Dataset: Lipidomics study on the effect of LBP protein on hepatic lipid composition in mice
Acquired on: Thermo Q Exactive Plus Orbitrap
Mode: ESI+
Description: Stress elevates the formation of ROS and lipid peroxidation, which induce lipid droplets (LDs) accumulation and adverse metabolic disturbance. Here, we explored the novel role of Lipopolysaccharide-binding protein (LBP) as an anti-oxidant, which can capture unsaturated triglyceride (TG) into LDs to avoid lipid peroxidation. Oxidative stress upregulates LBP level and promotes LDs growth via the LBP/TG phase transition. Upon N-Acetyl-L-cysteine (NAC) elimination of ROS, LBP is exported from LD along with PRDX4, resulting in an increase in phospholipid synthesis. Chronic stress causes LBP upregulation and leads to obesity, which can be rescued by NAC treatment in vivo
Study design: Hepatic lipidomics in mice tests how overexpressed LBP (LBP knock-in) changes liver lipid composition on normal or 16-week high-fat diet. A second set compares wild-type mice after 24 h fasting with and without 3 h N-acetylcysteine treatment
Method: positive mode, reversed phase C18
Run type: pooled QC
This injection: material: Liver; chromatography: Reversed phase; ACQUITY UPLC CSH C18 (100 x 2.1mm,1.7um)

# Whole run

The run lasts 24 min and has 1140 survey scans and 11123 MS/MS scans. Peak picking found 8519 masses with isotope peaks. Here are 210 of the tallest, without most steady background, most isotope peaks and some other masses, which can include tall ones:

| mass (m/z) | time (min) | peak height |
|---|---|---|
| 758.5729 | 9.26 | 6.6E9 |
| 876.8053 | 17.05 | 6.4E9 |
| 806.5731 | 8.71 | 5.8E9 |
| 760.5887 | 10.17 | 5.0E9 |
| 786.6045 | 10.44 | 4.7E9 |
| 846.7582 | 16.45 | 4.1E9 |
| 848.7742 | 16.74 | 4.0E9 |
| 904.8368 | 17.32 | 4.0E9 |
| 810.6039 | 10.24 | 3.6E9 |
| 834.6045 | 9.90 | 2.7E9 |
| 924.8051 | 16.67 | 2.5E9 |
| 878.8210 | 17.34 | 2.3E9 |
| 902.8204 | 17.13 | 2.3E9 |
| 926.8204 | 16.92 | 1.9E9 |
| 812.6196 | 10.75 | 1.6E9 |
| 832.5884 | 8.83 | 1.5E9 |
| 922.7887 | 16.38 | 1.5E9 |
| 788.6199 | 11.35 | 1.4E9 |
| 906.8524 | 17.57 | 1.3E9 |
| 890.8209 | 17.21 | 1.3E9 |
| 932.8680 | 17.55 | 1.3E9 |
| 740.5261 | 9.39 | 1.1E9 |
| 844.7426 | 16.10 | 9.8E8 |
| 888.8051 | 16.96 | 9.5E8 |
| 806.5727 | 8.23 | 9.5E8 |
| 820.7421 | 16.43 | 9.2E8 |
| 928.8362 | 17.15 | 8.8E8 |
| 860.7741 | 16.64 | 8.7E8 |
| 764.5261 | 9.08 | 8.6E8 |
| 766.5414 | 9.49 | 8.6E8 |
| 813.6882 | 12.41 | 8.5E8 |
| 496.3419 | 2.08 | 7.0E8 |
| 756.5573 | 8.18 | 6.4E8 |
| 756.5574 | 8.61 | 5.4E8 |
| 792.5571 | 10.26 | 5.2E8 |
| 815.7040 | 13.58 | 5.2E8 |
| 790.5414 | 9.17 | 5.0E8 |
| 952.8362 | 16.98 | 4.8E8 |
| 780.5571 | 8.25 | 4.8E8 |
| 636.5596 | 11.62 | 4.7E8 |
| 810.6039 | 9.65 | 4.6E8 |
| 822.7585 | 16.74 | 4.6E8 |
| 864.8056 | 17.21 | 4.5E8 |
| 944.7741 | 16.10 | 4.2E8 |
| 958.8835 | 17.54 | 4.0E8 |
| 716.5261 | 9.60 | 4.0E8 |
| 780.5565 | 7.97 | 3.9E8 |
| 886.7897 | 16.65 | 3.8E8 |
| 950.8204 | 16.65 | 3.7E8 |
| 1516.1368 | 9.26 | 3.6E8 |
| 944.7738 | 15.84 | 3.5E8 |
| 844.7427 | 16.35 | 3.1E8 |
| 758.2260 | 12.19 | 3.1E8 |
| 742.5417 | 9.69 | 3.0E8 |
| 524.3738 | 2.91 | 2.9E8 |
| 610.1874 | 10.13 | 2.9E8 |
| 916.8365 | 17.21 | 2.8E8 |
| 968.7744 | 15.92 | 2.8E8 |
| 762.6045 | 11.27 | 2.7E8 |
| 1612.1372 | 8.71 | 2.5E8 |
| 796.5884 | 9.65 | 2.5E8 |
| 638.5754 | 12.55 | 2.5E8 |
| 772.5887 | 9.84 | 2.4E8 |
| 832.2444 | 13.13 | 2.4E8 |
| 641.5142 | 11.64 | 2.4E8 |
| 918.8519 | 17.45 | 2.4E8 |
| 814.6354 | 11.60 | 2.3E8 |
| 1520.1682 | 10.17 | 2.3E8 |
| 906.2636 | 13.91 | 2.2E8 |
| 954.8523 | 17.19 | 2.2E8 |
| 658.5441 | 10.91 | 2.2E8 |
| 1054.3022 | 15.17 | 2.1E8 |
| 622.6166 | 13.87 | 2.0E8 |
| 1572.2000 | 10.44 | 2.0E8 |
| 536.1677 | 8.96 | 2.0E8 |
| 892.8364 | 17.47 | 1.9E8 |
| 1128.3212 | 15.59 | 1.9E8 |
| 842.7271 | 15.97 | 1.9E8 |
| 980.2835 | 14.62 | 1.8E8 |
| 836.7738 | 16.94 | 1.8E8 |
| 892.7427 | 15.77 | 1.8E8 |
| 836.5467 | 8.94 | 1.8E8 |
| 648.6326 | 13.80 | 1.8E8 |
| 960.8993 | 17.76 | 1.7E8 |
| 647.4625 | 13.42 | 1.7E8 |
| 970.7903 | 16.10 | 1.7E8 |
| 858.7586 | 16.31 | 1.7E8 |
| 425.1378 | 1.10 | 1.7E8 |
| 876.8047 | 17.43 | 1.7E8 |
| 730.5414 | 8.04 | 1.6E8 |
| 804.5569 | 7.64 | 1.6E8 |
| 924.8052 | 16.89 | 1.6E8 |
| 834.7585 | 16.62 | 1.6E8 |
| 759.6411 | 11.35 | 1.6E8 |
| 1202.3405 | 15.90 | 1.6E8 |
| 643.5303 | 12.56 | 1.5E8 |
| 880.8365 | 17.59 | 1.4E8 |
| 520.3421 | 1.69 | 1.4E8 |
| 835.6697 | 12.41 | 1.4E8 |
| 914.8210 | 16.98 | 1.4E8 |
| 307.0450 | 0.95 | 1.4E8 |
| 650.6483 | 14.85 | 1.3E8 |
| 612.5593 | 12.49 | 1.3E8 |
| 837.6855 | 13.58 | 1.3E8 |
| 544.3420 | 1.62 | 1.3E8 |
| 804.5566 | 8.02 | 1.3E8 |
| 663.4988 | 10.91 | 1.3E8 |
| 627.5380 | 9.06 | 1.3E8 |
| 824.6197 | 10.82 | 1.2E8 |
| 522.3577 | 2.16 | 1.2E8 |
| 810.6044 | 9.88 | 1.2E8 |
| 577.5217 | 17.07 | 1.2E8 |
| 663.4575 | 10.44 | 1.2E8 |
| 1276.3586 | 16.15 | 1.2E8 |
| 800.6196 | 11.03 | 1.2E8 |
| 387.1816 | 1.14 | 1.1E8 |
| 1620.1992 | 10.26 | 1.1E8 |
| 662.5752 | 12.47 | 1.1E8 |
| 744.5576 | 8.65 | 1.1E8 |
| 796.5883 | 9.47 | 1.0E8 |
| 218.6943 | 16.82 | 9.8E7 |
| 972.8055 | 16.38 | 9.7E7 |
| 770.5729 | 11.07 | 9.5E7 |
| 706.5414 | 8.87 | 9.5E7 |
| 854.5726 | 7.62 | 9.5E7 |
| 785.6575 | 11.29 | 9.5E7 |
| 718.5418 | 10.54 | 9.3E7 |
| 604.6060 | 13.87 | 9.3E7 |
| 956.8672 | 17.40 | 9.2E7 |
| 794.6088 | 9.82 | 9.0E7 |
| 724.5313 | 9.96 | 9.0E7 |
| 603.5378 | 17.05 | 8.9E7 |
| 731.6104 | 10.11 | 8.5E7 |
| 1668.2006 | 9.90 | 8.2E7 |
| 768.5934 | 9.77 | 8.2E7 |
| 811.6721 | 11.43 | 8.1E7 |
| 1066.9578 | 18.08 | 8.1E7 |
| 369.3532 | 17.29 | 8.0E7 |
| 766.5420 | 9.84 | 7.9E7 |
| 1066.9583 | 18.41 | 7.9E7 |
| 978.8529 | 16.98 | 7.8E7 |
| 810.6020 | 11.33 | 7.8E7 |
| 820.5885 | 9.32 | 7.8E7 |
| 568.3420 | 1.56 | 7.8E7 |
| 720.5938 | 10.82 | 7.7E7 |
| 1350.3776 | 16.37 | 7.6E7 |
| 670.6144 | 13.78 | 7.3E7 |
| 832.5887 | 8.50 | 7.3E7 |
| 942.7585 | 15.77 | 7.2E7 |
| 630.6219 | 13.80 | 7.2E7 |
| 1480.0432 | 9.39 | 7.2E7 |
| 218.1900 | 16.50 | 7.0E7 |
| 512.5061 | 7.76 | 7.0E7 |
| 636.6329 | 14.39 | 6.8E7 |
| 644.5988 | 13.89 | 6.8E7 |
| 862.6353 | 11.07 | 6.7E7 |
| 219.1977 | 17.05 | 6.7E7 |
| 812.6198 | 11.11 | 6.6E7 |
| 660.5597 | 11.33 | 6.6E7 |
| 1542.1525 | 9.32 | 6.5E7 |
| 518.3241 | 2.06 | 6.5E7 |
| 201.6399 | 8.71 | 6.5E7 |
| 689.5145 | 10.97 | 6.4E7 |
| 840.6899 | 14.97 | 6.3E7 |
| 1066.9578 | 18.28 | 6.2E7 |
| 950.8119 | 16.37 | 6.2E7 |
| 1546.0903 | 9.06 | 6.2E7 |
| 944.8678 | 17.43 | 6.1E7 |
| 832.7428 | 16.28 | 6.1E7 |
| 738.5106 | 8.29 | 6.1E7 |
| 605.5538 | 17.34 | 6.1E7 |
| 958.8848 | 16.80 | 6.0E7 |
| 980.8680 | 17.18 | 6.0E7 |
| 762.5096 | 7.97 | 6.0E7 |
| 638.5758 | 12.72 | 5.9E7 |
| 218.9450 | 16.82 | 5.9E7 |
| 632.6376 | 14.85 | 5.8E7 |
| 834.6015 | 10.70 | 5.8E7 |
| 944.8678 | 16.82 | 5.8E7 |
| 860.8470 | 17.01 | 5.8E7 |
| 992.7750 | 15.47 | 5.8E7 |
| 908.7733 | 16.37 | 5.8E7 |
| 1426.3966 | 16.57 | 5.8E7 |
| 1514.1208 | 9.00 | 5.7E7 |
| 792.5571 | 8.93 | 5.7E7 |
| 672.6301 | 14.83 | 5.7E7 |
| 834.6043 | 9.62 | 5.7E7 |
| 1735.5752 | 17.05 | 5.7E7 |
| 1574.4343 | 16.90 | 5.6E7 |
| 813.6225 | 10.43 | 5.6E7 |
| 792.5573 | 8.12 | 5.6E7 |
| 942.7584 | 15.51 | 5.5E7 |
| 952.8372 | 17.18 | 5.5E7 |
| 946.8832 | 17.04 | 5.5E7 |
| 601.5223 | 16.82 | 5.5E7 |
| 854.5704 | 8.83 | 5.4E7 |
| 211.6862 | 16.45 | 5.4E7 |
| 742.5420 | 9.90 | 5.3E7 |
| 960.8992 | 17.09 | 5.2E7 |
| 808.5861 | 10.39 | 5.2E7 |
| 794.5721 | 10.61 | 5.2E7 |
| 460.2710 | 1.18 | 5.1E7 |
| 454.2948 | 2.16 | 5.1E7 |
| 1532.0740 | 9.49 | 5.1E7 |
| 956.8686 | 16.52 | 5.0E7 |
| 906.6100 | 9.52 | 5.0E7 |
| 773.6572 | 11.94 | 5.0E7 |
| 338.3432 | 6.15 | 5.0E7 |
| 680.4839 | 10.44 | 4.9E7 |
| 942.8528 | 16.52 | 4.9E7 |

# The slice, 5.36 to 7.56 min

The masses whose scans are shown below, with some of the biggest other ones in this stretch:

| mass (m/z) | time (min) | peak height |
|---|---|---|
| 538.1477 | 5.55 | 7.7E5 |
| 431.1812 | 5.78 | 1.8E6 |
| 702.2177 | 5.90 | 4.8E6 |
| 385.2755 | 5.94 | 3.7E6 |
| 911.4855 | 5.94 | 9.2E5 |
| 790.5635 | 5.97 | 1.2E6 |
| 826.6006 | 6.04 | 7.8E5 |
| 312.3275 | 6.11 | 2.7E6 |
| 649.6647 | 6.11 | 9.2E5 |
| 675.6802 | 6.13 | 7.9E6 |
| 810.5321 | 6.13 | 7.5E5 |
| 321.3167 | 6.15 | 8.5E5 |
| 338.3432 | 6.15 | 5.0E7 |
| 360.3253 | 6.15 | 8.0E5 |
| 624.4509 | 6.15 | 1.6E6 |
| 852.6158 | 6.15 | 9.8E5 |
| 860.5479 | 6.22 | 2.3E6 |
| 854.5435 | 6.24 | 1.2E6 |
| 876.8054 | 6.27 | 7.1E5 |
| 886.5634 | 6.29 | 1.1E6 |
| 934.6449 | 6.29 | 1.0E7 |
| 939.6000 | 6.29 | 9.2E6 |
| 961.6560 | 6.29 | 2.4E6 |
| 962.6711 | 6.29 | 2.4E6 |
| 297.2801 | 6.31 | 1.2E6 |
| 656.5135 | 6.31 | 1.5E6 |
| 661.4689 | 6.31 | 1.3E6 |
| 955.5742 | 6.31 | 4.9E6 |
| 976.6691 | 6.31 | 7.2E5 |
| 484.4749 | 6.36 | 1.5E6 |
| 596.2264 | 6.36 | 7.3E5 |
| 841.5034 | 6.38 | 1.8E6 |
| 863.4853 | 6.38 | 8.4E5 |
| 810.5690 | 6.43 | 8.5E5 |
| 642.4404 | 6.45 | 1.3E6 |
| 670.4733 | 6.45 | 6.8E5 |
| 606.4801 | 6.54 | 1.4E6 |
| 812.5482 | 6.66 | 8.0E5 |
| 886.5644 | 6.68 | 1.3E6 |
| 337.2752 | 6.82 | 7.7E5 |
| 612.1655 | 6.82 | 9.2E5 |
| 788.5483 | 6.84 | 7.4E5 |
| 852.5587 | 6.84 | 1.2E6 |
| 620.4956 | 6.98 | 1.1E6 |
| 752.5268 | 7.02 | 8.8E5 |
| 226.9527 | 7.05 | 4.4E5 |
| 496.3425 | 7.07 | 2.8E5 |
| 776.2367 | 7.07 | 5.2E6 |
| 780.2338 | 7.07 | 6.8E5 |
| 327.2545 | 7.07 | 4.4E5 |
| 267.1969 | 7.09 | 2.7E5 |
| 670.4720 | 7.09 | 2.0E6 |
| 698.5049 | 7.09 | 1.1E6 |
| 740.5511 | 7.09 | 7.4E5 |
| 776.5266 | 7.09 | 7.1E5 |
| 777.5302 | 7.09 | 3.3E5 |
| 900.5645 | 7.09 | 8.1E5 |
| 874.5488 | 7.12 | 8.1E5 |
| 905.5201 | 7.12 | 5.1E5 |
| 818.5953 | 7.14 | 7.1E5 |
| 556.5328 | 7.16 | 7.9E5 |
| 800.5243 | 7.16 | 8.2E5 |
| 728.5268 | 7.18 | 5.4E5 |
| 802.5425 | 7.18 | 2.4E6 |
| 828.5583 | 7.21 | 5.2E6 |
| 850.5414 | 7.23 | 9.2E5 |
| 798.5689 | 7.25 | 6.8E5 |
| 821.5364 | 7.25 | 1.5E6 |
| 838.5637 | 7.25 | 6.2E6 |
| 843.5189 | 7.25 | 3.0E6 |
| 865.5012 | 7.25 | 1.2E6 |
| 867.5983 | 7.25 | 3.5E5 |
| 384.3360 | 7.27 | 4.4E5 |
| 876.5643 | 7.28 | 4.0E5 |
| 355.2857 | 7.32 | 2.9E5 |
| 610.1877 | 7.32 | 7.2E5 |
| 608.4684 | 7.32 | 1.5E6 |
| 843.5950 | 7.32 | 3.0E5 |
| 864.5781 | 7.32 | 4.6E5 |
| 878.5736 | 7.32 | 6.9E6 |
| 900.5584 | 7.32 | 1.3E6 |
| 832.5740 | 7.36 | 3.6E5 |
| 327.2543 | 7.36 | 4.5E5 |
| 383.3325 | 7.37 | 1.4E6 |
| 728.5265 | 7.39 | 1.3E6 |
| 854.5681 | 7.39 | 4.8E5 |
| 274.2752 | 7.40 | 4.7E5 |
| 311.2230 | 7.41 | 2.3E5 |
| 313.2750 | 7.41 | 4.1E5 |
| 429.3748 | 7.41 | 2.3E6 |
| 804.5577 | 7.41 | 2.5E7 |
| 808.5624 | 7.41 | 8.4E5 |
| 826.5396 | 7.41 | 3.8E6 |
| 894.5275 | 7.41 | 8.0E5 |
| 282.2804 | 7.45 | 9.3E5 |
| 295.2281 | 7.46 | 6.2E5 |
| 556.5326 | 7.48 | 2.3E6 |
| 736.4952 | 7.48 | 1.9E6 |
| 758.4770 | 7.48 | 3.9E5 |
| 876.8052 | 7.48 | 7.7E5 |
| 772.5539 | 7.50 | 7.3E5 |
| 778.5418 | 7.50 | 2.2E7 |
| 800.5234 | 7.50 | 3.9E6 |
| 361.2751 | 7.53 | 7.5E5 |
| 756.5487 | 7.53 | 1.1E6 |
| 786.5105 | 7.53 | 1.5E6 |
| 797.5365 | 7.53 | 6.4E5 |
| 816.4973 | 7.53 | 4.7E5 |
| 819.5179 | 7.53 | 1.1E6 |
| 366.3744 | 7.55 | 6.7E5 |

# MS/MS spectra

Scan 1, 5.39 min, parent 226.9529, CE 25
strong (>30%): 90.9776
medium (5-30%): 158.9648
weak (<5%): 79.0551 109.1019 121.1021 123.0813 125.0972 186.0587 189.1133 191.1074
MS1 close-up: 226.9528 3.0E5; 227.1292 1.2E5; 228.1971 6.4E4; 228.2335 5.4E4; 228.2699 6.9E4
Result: Likely salt cluster ion.

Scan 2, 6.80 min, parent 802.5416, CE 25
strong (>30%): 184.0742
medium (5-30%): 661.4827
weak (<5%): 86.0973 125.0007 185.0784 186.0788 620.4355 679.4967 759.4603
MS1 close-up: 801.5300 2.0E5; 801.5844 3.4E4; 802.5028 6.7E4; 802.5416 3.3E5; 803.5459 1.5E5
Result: [M+H]+ of PC 38:8, C46H76NO8P (rule-based lipid annotation).
Fragment ions:
- 86.0973 C5H12N+
- 184.0742 C5H15NO4P+
- 661.4827 C43H66O3P+

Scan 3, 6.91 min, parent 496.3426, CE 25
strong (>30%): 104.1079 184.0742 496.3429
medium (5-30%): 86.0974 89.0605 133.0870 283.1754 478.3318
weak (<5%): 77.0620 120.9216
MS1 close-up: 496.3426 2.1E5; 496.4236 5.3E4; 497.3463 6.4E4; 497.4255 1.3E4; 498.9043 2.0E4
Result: [M+H]+ of LPC 16:0, C24H50NO7P (rule-based lipid annotation). Branching and the place of the chain on the backbone are not determined.
Fragment ions:
- 86.0974 C5H12N+
- 104.1079 C5H14NO+
- 184.0742 C5H15NO4P+
- 478.3318 C24H49NO6P+ (loss of H2O)
- 496.3429 C24H51NO7P+ precursor

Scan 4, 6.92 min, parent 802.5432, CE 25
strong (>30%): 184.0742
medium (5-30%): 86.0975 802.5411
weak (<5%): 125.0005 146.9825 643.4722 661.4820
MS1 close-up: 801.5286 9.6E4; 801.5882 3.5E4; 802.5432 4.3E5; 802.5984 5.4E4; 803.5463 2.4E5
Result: phosphatidylcholine; PC 38:8; C46H76NO8P; [M+H]+.
Fragment ions:
- 86.0975 C5H12N+
- 184.0742 C5H15NO4P+
- 802.5411 C46H77NO8P+ precursor

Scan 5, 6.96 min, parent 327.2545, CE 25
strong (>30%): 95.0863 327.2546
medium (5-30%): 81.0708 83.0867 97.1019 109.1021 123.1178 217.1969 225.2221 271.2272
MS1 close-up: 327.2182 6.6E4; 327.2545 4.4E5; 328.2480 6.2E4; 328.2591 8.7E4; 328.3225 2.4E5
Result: The ion is C19H35O4+.
Fragment ions:
- 81.0708 C6H9+
- 83.0867 C6H11+
- 95.0863 C7H11+
- 97.1019 C7H13+
- 109.1021 C8H13+
- 123.1178 C9H15+
- 217.1969 C16H25+
- 327.2546 C19H35O4+ precursor

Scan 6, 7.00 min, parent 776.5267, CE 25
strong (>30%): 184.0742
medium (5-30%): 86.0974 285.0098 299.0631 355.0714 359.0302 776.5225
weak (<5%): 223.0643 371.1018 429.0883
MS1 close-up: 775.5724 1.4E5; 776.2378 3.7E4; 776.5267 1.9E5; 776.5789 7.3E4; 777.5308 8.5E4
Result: Lipid: PC 36:7 (C44H74NO8P, [M+H]+). Only the total of carbons and double bonds is known.
Fragment ions:
- 86.0974 C5H12N+
- 184.0742 C5H15NO4P+
- 776.5225 C44H75NO8P+ precursor

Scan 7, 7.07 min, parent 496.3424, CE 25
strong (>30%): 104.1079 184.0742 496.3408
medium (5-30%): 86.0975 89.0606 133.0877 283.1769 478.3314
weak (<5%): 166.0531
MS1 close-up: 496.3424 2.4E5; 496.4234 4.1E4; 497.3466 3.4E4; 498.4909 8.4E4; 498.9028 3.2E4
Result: Fragments are those of a lysophosphatidylcholine. Mass fits LPC 16:0, C24H50NO7P, as [M+H]+.
Fragment ions:
- 86.0975 C5H12N+
- 104.1079 C5H14NO+
- 184.0742 C5H15NO4P+
- 478.3314 C24H49NO6P+ (loss of H2O)
- 496.3408 C24H51NO7P+ precursor

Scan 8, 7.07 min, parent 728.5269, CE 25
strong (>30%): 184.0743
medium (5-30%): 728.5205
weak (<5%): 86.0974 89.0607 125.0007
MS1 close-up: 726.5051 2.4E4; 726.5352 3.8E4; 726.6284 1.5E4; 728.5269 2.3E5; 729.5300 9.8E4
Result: Lipid PC 32:3 (C40H74NO8P, [M+H]+); chains and positions are not fixed.
Fragment ions:
- 184.0743 C5H15NO4P+
- 728.5205 C40H75NO8P+ precursor

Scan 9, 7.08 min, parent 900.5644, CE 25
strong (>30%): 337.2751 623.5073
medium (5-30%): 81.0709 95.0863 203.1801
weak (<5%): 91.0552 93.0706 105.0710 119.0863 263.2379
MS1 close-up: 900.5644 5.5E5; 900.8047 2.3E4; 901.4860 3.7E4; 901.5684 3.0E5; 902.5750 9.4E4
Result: PI 38:6, C47H79O13P, [M+NH4]+; phosphatidylinositol by its class-specific fragments.
Fragment ions:
- 81.0709 C6H9+
- 91.0552 C7H7+
- 93.0706 C7H9+
- 95.0863 C7H11+
- 105.0710 C8H9+
- 119.0863 C9H11+

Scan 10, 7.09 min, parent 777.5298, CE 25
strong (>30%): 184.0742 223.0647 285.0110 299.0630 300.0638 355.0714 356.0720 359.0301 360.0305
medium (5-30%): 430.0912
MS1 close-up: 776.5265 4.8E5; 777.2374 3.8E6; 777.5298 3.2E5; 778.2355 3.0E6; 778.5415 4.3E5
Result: Ion formula probably C42H76NNaO8P+. What was isolated is the M+1 isotope of that ion. The spectrum may be mixed.

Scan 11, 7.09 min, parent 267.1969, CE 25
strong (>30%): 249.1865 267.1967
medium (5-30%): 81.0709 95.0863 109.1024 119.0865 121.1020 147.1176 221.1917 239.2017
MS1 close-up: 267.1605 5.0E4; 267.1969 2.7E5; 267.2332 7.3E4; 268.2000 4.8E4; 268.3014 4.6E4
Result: The ion is C16H27O3+.
Fragment ions:
- 81.0709 C6H9+ (loss of C10H18O3)
- 95.0863 C7H11+ (loss of C9H16O3)
- 109.1024 C8H13+ (loss of C8H14O3)
- 119.0865 C9H11+ (loss of C7H16O3)
- 121.1020 C9H13+ (loss of C7H14O3)
- 147.1176 C11H15+ (loss of C5H12O3)
- 221.1917 C15H25O+ (loss of CH2O2)
- 239.2017 C15H27O2+ (loss of CO)
- 249.1865 C16H25O2+ (loss of H2O)
- 267.1967 C16H27O3+ precursor

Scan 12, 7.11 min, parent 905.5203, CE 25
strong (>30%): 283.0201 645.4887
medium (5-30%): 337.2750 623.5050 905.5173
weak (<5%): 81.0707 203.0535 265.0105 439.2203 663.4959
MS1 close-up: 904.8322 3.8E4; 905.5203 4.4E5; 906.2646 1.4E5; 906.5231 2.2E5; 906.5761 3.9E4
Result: Comes out with scan 9, and the two masses fit one molecule, C47H79O13P, as [M+NH4]+ there and [M+Na]+ here. The ion is then C47H79NaO13P+.

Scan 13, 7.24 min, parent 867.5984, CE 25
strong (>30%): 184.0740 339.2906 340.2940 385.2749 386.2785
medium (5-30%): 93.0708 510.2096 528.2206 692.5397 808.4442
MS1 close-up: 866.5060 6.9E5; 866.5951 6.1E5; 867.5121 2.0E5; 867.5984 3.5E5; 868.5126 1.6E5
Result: Ion formula probably C48H85NO10P+. What was isolated is the M+1 isotope of that ion.

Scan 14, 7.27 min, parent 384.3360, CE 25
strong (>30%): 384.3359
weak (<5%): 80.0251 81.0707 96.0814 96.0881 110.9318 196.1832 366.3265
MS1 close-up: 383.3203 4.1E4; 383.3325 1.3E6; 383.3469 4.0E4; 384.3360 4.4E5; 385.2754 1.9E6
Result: The ion is C27H43O+. What was isolated is the M+1 isotope of that ion.

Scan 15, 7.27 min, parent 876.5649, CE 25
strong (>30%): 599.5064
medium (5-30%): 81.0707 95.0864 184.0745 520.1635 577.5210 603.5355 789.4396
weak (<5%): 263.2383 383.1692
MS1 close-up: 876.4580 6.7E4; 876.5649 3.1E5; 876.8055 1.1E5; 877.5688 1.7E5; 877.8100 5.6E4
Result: phosphatidylinositol; PI 36:4; C45H79O13P; [M+NH4]+.
Fragment ions:
- 81.0707 C6H9+
- 95.0864 C7H11+
- 263.2383 C18H31O+
- 599.5064 C39H67O4+

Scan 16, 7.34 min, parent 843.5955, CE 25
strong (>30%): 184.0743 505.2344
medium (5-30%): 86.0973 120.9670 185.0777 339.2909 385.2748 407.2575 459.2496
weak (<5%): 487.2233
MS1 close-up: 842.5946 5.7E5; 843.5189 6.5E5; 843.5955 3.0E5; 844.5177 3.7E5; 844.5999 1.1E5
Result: Probably PC 38:4;O2, C46H84NO10P, as [M+H]+. What was isolated is the M+1 isotope of that ion. The spectrum may be mixed.

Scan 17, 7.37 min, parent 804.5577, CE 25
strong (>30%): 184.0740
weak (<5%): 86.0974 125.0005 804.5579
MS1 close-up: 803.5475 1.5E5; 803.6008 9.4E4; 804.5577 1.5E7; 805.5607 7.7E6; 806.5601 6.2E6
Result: C46H79NO8P+; most likely C46H78NO8P as [M+H]+. No structure assigned.
Fragment ions:
- 86.0974 C5H12N+
- 184.0740 C5H15NO4P+
- 804.5579 C46H79NO8P+ precursor

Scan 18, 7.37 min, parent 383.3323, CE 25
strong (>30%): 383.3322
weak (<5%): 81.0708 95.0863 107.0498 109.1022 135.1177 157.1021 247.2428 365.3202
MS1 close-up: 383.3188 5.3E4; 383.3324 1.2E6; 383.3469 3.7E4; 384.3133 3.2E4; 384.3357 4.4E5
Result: [M+H]+ of C27H42O; best candidate, uncertain: 3,5-cholestadien-7-one, CC(C)CCCC(C)C1CCC2C3C(=O)C=C4C=CCCC4(C)C3CCC12C. Likely class: Steroids and steroid derivatives.
Fragment ions:
- 81.0708 C6H9+
- 95.0863 C7H11+
- 107.0498 C7H7O+
- 109.1022 C8H13+
- 135.1177 C10H15+
- 157.1021 C12H13+
- 383.3322 C27H43O+ precursor
Structure candidates, most likely first:
- 3,5-cholestadien-7-one, CC(C)CCCC(C)C1CCC2C3C(=O)C=C4C=CCCC4(C)C3CCC12C as [M+H]+ 0.51
- CC(C)CCCC(C)C1CCC2C3=CC=C4CC(=O)CCC4(C)C3CCC21C as [M+H]+ 0.13
- 7-Oxocholesterol, CC(C)CCCC(C)C1CCC2C3C(=O)C=C4CC(O)CCC4(C)C3CCC12C as [M+H-H2O]+ 0.04
- CC(C)CCCC(C)C1CCC2C3C(C=O)=C4C=CCCC4(C)C3CCC12C as [M+H]+ 0.04
- other 0.28

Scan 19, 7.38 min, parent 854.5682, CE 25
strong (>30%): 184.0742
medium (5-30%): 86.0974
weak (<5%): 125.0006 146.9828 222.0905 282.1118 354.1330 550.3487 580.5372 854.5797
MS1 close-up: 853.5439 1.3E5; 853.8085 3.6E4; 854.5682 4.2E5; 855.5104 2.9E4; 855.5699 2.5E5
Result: Lipid PC 42:10 (C50H80NO8P, [M+H]+); chains and positions are not fixed.
Fragment ions:
- 86.0974 C5H12N+
- 184.0742 C5H15NO4P+
- 854.5797 C50H81NO8P+ precursor

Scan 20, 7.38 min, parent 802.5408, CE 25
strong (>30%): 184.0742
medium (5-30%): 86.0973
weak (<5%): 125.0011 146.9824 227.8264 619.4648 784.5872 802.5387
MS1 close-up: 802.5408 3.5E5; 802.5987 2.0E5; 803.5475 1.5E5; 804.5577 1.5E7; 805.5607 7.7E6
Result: The ion is C44H78NNaO8P+. A better scan would help confirm this.
Fragment ions:
- 86.0973 C5H12N+
- 802.5387 C44H78NNaO8P+ precursor

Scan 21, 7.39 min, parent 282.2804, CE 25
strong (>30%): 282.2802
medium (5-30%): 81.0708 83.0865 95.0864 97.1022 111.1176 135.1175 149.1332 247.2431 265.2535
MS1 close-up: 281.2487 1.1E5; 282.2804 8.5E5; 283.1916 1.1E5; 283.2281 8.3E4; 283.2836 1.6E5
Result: The ion is C18H36NO+.
Fragment ions:
- 81.0708 C6H9+
- 83.0865 C6H11+ (loss of C12H25NO)
- 95.0864 C7H11+ (loss of C11H25NO)
- 97.1022 C7H13+ (loss of C11H23NO)
- 111.1176 C8H15+ (loss of C10H21NO)
- 135.1175 C10H15+
- 149.1332 C11H17+
- 247.2431 C18H31+ (loss of H2O + NH3)
- 282.2802 C18H36NO+ precursor

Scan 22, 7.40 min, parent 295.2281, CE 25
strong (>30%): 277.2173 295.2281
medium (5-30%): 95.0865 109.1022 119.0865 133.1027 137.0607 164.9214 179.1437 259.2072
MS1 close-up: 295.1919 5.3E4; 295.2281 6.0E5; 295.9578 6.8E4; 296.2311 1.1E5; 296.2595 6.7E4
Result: The ion is C18H31O3+.

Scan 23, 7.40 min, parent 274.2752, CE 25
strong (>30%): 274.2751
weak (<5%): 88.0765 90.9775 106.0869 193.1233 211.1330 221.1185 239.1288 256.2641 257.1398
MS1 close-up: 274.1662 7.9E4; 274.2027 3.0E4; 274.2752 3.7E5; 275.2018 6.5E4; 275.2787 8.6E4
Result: Ion formula probably C16H36NO2+.

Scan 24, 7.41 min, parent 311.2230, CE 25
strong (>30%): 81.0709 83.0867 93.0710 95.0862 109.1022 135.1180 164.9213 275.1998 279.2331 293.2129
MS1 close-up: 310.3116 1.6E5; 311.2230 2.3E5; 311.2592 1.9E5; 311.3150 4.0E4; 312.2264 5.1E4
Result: The ion is C18H31O4+.
Fragment ions:
- 81.0709 C6H9+
- 83.0867 C6H11+
- 93.0710 C7H9+
- 95.0862 C7H11+
- 109.1022 C8H13+
- 135.1180 C10H15+ (loss of C8H16O4)
- 293.2129 C18H29O3+ (loss of H2O)

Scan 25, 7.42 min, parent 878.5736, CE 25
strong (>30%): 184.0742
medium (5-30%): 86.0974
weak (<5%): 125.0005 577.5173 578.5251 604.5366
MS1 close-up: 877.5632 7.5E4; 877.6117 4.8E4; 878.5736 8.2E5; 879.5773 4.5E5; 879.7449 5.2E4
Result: [M+H]+ of PC 44:12, C52H80NO8P (rule-based lipid annotation).
Fragment ions:
- 86.0974 C5H12N+
- 184.0742 C5H15NO4P+

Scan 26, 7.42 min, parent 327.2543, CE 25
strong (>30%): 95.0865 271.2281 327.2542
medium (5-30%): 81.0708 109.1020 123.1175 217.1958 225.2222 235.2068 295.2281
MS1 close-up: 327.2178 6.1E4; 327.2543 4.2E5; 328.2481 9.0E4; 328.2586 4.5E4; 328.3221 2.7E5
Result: The ion is C19H35O4+.
Fragment ions:
- 81.0708 C6H9+
- 95.0865 C7H11+
- 109.1020 C8H13+
- 123.1175 C9H15+
- 235.2068 C16H27O+ (loss of C3H8O3)
- 271.2281 C16H31O3+ (loss of C3H4O)
- 295.2281 C18H31O3+ (loss of CH4O)
- 327.2542 C19H35O4+ precursor

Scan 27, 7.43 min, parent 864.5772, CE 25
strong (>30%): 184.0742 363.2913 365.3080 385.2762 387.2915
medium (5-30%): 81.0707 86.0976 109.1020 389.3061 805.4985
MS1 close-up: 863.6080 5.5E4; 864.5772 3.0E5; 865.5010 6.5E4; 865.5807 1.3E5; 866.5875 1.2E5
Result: C48H83NO10P+; most likely C48H82NO10P as [M+H]+. No structure assigned. Likely class: Glycerophospholipids. A better scan would help confirm this.
Fragment ions:
- 81.0707 C6H9+
- 86.0976 C5H12N+
- 109.1020 C8H13+
- 184.0742 C5H15NO4P+
- 363.2913 C23H39O3+
- 365.3080 C23H41O3+
- 387.2915 C25H39O3+

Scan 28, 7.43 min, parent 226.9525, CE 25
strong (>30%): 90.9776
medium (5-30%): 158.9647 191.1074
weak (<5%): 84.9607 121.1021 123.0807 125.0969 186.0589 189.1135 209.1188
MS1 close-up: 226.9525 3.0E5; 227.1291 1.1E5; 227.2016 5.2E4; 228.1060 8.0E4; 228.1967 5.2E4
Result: Likely salt cluster ion.

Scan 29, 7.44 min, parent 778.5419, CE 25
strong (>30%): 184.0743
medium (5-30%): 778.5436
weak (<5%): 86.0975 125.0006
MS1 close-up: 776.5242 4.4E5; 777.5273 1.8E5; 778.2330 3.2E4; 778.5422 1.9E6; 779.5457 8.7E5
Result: C44H77NO8P+; most likely C44H76NO8P as [M+H]+. No structure assigned. Likely class: Glycerophospholipids.
Fragment ions:
- 86.0975 C5H12N+
- 184.0743 C5H15NO4P+
- 778.5436 C44H77NO8P+ precursor

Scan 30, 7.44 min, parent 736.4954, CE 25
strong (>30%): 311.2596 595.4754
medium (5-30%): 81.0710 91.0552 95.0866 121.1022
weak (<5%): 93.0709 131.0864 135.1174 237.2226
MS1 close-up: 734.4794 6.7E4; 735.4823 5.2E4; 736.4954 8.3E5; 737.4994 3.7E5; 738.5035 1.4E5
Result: [M+H]+ of PE 36:6, C41H70NO8P (rule-based lipid annotation).
Fragment ions:
- 81.0710 C6H9+
- 91.0552 C7H7+
- 93.0709 C7H9+
- 95.0866 C7H11+
- 121.1022 C9H13+
- 131.0864 C10H11+
- 135.1174 C10H15+
- 237.2226 C16H29O+
- 311.2596 C19H35O3+

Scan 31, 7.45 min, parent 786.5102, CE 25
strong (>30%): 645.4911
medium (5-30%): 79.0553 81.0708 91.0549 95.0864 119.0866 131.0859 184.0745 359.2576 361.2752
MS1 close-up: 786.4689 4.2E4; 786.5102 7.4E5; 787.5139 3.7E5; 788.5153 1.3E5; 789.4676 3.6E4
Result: The ion is C45H73NO8P+.

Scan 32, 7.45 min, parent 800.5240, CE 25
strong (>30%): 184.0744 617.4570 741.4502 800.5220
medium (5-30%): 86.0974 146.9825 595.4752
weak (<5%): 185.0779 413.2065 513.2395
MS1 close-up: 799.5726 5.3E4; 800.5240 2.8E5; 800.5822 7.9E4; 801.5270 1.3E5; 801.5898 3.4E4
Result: Comes out with scan 29, and the two masses fit one molecule, C44H76NO8P, as [M+H]+ there and [M+Na]+ here. That would make the ion C44H76NNaO8P+.
Fragment ions:
- 86.0974 C5H12N+
- 146.9825 C2H5NaO4P+
- 741.4502 C41H67NaO8P+ (loss of C3H9N)
- 800.5220 C44H76NNaO8P+ precursor

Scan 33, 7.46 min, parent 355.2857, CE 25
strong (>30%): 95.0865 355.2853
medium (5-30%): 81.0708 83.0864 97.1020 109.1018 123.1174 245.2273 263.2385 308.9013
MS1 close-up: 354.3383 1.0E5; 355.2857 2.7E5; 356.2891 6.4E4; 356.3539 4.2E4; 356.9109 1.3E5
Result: The ion is C21H39O4+.
Fragment ions:
- 81.0708 C6H9+
- 83.0864 C6H11+
- 95.0865 C7H11+
- 97.1020 C7H13+
- 109.1018 C8H13+
- 123.1174 C9H15+
- 263.2385 C18H31O+ (loss of C3H8O3)
- 355.2853 C21H39O4+ precursor

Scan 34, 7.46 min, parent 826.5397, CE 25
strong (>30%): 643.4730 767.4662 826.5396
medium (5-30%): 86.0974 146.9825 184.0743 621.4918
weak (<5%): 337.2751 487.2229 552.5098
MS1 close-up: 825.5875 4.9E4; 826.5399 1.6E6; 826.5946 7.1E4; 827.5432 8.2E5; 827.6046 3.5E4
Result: Appears at about the same time as scan 17, and the two masses fit one molecule, C46H78NO8P, as [M+H]+ there and [M+Na]+ here. That would make the ion C46H78NNaO8P+.
Fragment ions:
- 86.0974 C5H12N+
- 146.9825 C2H5NaO4P+
- 767.4662 C43H69NaO8P+ (loss of C3H9N)
- 826.5396 C46H78NNaO8P+ precursor

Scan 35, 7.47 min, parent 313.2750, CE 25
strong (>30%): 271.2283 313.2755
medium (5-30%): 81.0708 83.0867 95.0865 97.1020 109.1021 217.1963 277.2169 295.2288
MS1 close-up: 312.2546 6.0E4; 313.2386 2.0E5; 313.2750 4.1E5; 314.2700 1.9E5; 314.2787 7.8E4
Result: The ion is C19H37O3+. May be an in-source fragment.
Fragment ions:
- 81.0708 C6H9+
- 83.0867 C6H11+
- 95.0865 C7H11+
- 97.1020 C7H13+
- 109.1021 C8H13+
- 217.1963 C16H25+
- 271.2283 C16H31O3+ (loss of C3H6)
- 313.2755 C19H37O3+ precursor

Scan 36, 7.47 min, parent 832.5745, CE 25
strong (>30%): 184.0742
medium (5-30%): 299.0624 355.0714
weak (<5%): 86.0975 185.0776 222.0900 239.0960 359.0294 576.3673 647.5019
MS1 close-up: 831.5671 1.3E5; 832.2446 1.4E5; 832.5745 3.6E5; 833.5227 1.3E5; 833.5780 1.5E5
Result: Ion formula probably C44H83NO11P+.
Fragment ions:
- 184.0742 C5H15NO4P+
- 222.0900 C8H17NO4P+

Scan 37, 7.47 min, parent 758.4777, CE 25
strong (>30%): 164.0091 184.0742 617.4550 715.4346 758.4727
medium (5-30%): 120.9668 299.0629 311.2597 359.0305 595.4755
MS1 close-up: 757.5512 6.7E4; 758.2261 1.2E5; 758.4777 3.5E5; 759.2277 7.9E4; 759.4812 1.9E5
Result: Comes out with scan 30, and the two masses fit one molecule, C41H70NO8P, as [M+H]+ there and [M+Na]+ here. So this ion is probably C41H70NNaO8P+.

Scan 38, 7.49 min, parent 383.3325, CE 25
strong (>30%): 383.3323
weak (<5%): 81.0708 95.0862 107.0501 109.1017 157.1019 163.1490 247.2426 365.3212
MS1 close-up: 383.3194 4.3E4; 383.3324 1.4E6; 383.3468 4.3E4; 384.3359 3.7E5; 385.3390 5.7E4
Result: [M+H]+ of C27H42O; best candidate, uncertain: 3,5-cholestadien-7-one, CC(C)CCCC(C)C1CCC2C3C(=O)C=C4C=CCCC4(C)C3CCC12C.
Fragment ions:
- 81.0708 C6H9+
- 95.0862 C7H11+
- 107.0501 C7H7O+
- 109.1017 C8H13+
- 157.1019 C12H13+
- 163.1490 C12H19+
- 383.3323 C27H43O+ precursor
Structure candidates, most likely first:
- 3,5-cholestadien-7-one, CC(C)CCCC(C)C1CCC2C3C(=O)C=C4C=CCCC4(C)C3CCC12C as [M+H]+ 0.51
- CC(C)CCCC(C)C1CCC2C3=CC=C4CC(=O)CCC4(C)C3CCC21C as [M+H]+ 0.13
- 7-Oxocholesterol, CC(C)CCCC(C)C1CCC2C3C(=O)C=C4CC(O)CCC4(C)C3CCC12C as [M+H-H2O]+ 0.04
- CC(C)CCCC(C)C1CCC2C3C(C=O)=C4C=CCCC4(C)C3CCC12C as [M+H]+ 0.04
- other 0.28

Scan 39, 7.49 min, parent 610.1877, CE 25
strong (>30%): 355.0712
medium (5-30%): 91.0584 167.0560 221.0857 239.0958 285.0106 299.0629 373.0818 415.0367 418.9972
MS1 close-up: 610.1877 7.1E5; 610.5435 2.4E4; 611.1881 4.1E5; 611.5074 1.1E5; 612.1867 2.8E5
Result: Likely siloxane background ion.

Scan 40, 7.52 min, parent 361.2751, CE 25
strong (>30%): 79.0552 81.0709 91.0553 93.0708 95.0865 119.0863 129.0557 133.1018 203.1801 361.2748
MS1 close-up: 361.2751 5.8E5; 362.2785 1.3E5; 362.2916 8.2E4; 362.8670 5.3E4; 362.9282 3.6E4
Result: The ion is C23H37O3+.
Fragment ions:
- 79.0552 C6H7+
- 81.0709 C6H9+
- 91.0553 C7H7+
- 93.0708 C7H9+
- 95.0865 C7H11+
- 119.0863 C9H11+
- 129.0557 C6H9O3+
- 133.1018 C10H13+
- 361.2748 C23H37O3+ precursor

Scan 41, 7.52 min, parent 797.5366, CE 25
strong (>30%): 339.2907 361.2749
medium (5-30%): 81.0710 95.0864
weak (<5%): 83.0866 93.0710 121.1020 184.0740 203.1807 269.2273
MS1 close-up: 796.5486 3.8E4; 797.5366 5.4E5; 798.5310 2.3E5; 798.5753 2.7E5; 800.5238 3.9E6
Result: The ion is C44H78O10P+.

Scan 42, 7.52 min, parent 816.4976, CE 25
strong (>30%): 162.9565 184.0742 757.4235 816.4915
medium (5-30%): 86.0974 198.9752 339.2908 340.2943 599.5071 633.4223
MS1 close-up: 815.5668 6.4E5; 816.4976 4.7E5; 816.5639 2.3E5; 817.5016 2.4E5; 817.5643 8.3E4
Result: Comes out with scan 29, and the two masses fit one molecule, C44H76NO8P, as [M+H]+ there and [M+K]+ here. Probably PC 36:6, C44H76NO8P, as [M+K]+. Another ion of the same compound would help confirm this.
Fragment ions:
- 86.0974 C5H12N+
- 162.9565 C2H5KO4P+
- 599.5071 C39H67O4+
- 816.4915 C44H76KNO8P+ precursor

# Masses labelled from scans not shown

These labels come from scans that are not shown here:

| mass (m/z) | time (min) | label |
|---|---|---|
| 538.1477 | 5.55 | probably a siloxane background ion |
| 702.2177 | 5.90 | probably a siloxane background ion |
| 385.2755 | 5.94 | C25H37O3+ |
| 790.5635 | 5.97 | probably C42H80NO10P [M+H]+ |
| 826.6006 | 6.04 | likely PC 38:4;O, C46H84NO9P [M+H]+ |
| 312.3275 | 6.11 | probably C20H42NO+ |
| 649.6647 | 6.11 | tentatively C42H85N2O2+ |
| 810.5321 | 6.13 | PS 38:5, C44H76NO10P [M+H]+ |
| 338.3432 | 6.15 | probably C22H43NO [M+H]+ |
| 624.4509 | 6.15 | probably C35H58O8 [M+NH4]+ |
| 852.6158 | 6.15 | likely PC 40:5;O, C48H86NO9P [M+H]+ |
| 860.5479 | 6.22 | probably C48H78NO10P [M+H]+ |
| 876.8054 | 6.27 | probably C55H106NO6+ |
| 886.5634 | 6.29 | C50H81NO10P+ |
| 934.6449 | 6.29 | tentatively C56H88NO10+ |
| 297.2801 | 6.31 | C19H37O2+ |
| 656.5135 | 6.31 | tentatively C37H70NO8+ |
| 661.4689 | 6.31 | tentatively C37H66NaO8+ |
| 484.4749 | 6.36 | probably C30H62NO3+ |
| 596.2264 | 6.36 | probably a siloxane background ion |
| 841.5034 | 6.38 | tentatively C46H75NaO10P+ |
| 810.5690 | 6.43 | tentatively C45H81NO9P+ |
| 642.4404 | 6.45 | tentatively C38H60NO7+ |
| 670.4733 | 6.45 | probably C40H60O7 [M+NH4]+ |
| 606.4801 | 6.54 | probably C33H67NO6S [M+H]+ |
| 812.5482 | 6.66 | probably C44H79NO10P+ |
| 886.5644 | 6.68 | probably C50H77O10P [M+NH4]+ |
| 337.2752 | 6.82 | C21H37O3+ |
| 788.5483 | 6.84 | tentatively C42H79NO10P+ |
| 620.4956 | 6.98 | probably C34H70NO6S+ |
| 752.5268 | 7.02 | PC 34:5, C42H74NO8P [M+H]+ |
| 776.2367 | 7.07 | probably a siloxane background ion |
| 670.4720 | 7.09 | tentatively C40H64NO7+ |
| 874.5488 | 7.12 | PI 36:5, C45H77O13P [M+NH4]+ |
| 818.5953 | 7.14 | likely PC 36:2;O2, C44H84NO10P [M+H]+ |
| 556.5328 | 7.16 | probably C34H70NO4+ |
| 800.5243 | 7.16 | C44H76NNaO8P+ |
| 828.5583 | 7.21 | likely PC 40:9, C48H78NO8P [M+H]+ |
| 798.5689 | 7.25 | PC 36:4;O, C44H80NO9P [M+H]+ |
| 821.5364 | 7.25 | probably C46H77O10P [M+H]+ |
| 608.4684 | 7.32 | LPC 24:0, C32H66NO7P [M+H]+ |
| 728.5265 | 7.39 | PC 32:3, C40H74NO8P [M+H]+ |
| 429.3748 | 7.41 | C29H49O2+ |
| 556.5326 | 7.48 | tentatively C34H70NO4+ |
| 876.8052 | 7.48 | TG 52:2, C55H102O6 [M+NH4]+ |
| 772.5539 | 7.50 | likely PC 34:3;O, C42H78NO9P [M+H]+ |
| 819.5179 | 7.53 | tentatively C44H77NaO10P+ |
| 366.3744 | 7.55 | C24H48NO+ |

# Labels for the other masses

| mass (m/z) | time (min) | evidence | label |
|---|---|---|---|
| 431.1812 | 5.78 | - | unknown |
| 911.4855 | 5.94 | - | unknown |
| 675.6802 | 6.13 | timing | probably [2M+H]+ of the molecule that gives 338.3432 (C22H43NO) |
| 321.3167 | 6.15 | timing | probably [M+H-NH3]+ of the molecule that gives 338.3432 (C22H43NO) |
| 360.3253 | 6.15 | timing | probably [M+Na]+ of the molecule that gives 338.3432 (C22H43NO) |
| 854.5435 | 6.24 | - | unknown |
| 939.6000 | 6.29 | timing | probably [M+Na]+ of the molecule that gives 934.6449 (tentatively C56H84O10) |
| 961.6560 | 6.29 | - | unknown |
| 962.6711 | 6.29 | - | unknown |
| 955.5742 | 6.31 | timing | probably [M+K]+ of the molecule that gives 934.6449 (tentatively C56H84O10) |
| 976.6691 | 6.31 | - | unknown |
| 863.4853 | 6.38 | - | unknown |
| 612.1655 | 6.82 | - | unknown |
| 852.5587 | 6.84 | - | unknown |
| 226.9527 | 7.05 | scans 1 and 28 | probably a salt cluster ion |
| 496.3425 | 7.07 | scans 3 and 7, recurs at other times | LPC 16:0, C24H50NO7P [M+H]+ (perhaps background, or a peak's tail) |
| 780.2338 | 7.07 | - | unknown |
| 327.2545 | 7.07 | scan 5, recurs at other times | C19H35O4+ (perhaps background, or a peak's tail) |
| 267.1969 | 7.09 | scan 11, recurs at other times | C16H27O3+ (perhaps background, or a peak's tail) |
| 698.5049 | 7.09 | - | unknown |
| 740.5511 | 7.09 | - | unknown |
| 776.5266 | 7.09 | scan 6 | PC 36:7, C44H74NO8P [M+H]+ |
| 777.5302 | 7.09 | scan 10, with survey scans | probably an isotope peak of 776.5266 |
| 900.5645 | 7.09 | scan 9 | PI 38:6, C47H79O13P [M+NH4]+ |
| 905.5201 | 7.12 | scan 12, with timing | probably [M+Na]+ of the molecule that gives 900.5645 (PI 38:6) |
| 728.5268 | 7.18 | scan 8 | PC 32:3, C40H74NO8P [M+H]+ |
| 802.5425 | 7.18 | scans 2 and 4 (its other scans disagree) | PC 38:8, C46H76NO8P [M+H]+ |
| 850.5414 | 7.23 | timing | probably [M+Na]+ of the molecule that gives 828.5583 (likely PC 40:9) |
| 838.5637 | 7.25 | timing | probably [M+NH4]+ of the molecule that gives 821.5364 (C46H77O10P) |
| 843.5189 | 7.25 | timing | probably [M+Na]+ of the molecule that gives 821.5364 (C46H77O10P) |
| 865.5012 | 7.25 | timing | probably [M+2Na-H]+ of the molecule that gives 821.5364 (C46H77O10P) |
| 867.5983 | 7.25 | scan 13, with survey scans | probably an isotope peak of 866.5947 |
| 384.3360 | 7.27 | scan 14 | perhaps an isotope peak of C27H43O+ |
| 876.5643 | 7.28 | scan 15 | PI 36:4, C45H79O13P [M+NH4]+ |
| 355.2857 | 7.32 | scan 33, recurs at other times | C21H39O4+ (perhaps background, or a peak's tail) |
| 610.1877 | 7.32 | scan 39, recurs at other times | probably a siloxane background ion (perhaps background, or a peak's tail) |
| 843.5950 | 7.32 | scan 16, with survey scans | probably an isotope peak of 842.5947 |
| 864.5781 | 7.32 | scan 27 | probably C48H82NO10P [M+H]+ |
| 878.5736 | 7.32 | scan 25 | PC 44:12, C52H80NO8P [M+H]+ |
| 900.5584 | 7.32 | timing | probably [M+Na]+ of the molecule that gives 878.5736 (PC 44:12) |
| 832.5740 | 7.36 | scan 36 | tentatively C44H83NO11P+ |
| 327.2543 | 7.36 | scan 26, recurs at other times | C19H35O4+ (perhaps background, or a peak's tail) |
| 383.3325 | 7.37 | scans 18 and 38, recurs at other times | tentatively 3,5-cholestadien-7-one, C27H42O [M+H]+ (perhaps background, or a peak's tail) |
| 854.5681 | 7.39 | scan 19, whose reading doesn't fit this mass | unknown |
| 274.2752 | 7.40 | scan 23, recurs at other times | tentatively C16H36NO2+ (perhaps background, or a peak's tail) |
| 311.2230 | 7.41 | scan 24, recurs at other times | C18H31O4+ (perhaps background, or a peak's tail) |
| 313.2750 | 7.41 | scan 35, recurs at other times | C19H37O3+ (perhaps background, or a peak's tail) |
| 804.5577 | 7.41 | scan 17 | probably C46H78NO8P [M+H]+ |
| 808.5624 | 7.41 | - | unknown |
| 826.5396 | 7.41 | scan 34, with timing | probably [M+Na]+ of the molecule that gives 804.5577 (C46H78NO8P) |
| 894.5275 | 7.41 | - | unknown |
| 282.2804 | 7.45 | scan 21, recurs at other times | C18H36NO+ (perhaps background, or a peak's tail) |
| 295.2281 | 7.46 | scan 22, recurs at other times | probably C18H31O3+ (perhaps background, or a peak's tail) |
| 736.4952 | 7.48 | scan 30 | PE 36:6, C41H70NO8P [M+H]+ |
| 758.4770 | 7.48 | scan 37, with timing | probably [M+Na]+ of the molecule that gives 736.4952 (PE 36:6) |
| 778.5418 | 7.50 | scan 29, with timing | probably [M+H]+ of the molecule that gives 816.4973 (likely PC 36:6) |
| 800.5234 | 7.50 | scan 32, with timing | probably [M+Na]+ of the molecule that gives 816.4973 (likely PC 36:6) |
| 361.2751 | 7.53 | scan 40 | C23H37O3+ |
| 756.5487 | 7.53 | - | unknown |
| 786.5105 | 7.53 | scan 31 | probably C45H73NO8P+ |
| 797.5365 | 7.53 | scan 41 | probably C44H78O10P+ |
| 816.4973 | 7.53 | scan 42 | likely PC 36:6, C44H76NO8P [M+K]+ |

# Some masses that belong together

- At 6.15 min, 4 masses probably come from one molecule, C22H43NO: 338.3432 [M+H]+, 360.3253 [M+Na]+, 675.6802 [2M+H]+ and 321.3167 [M+H-NH3]+.
- At 6.29 min, 3 masses probably come from one molecule, C56H84O10: 934.6449 [M+NH4]+, 939.6000 [M+Na]+ and 955.5742 [M+K]+.
- At 7.09 min, 2 masses probably come from one molecule, PI 38:6 (C47H79O13P): 900.5645 [M+NH4]+ and 905.5201 [M+Na]+.
- At 7.21 min, 2 masses probably come from one molecule, likely PC 40:9 (C48H78NO8P): 828.5583 [M+H]+ and 850.5414 [M+Na]+.
- At 7.25 min, 4 masses probably come from one molecule, C46H77O10P: 821.5364 [M+H]+, 843.5189 [M+Na]+, 838.5637 [M+NH4]+ and 865.5012 [M+2Na-H]+.
- At 7.32 min, 2 masses probably come from one molecule, PC 44:12 (C52H80NO8P): 878.5736 [M+H]+ and 900.5584 [M+Na]+.
- At 7.41 min, 2 masses probably come from one molecule, C46H78NO8P: 804.5577 [M+H]+ and 826.5396 [M+Na]+.
- At 7.48 min, 2 masses probably come from one molecule, PE 36:6 (C41H70NO8P): 736.4952 [M+H]+ and 758.4770 [M+Na]+.
- At 7.53 min, 3 masses probably come from one molecule, likely PC 36:6 (C44H76NO8P): 816.4973 [M+K]+, 778.5418 [M+H]+ and 800.5234 [M+Na]+.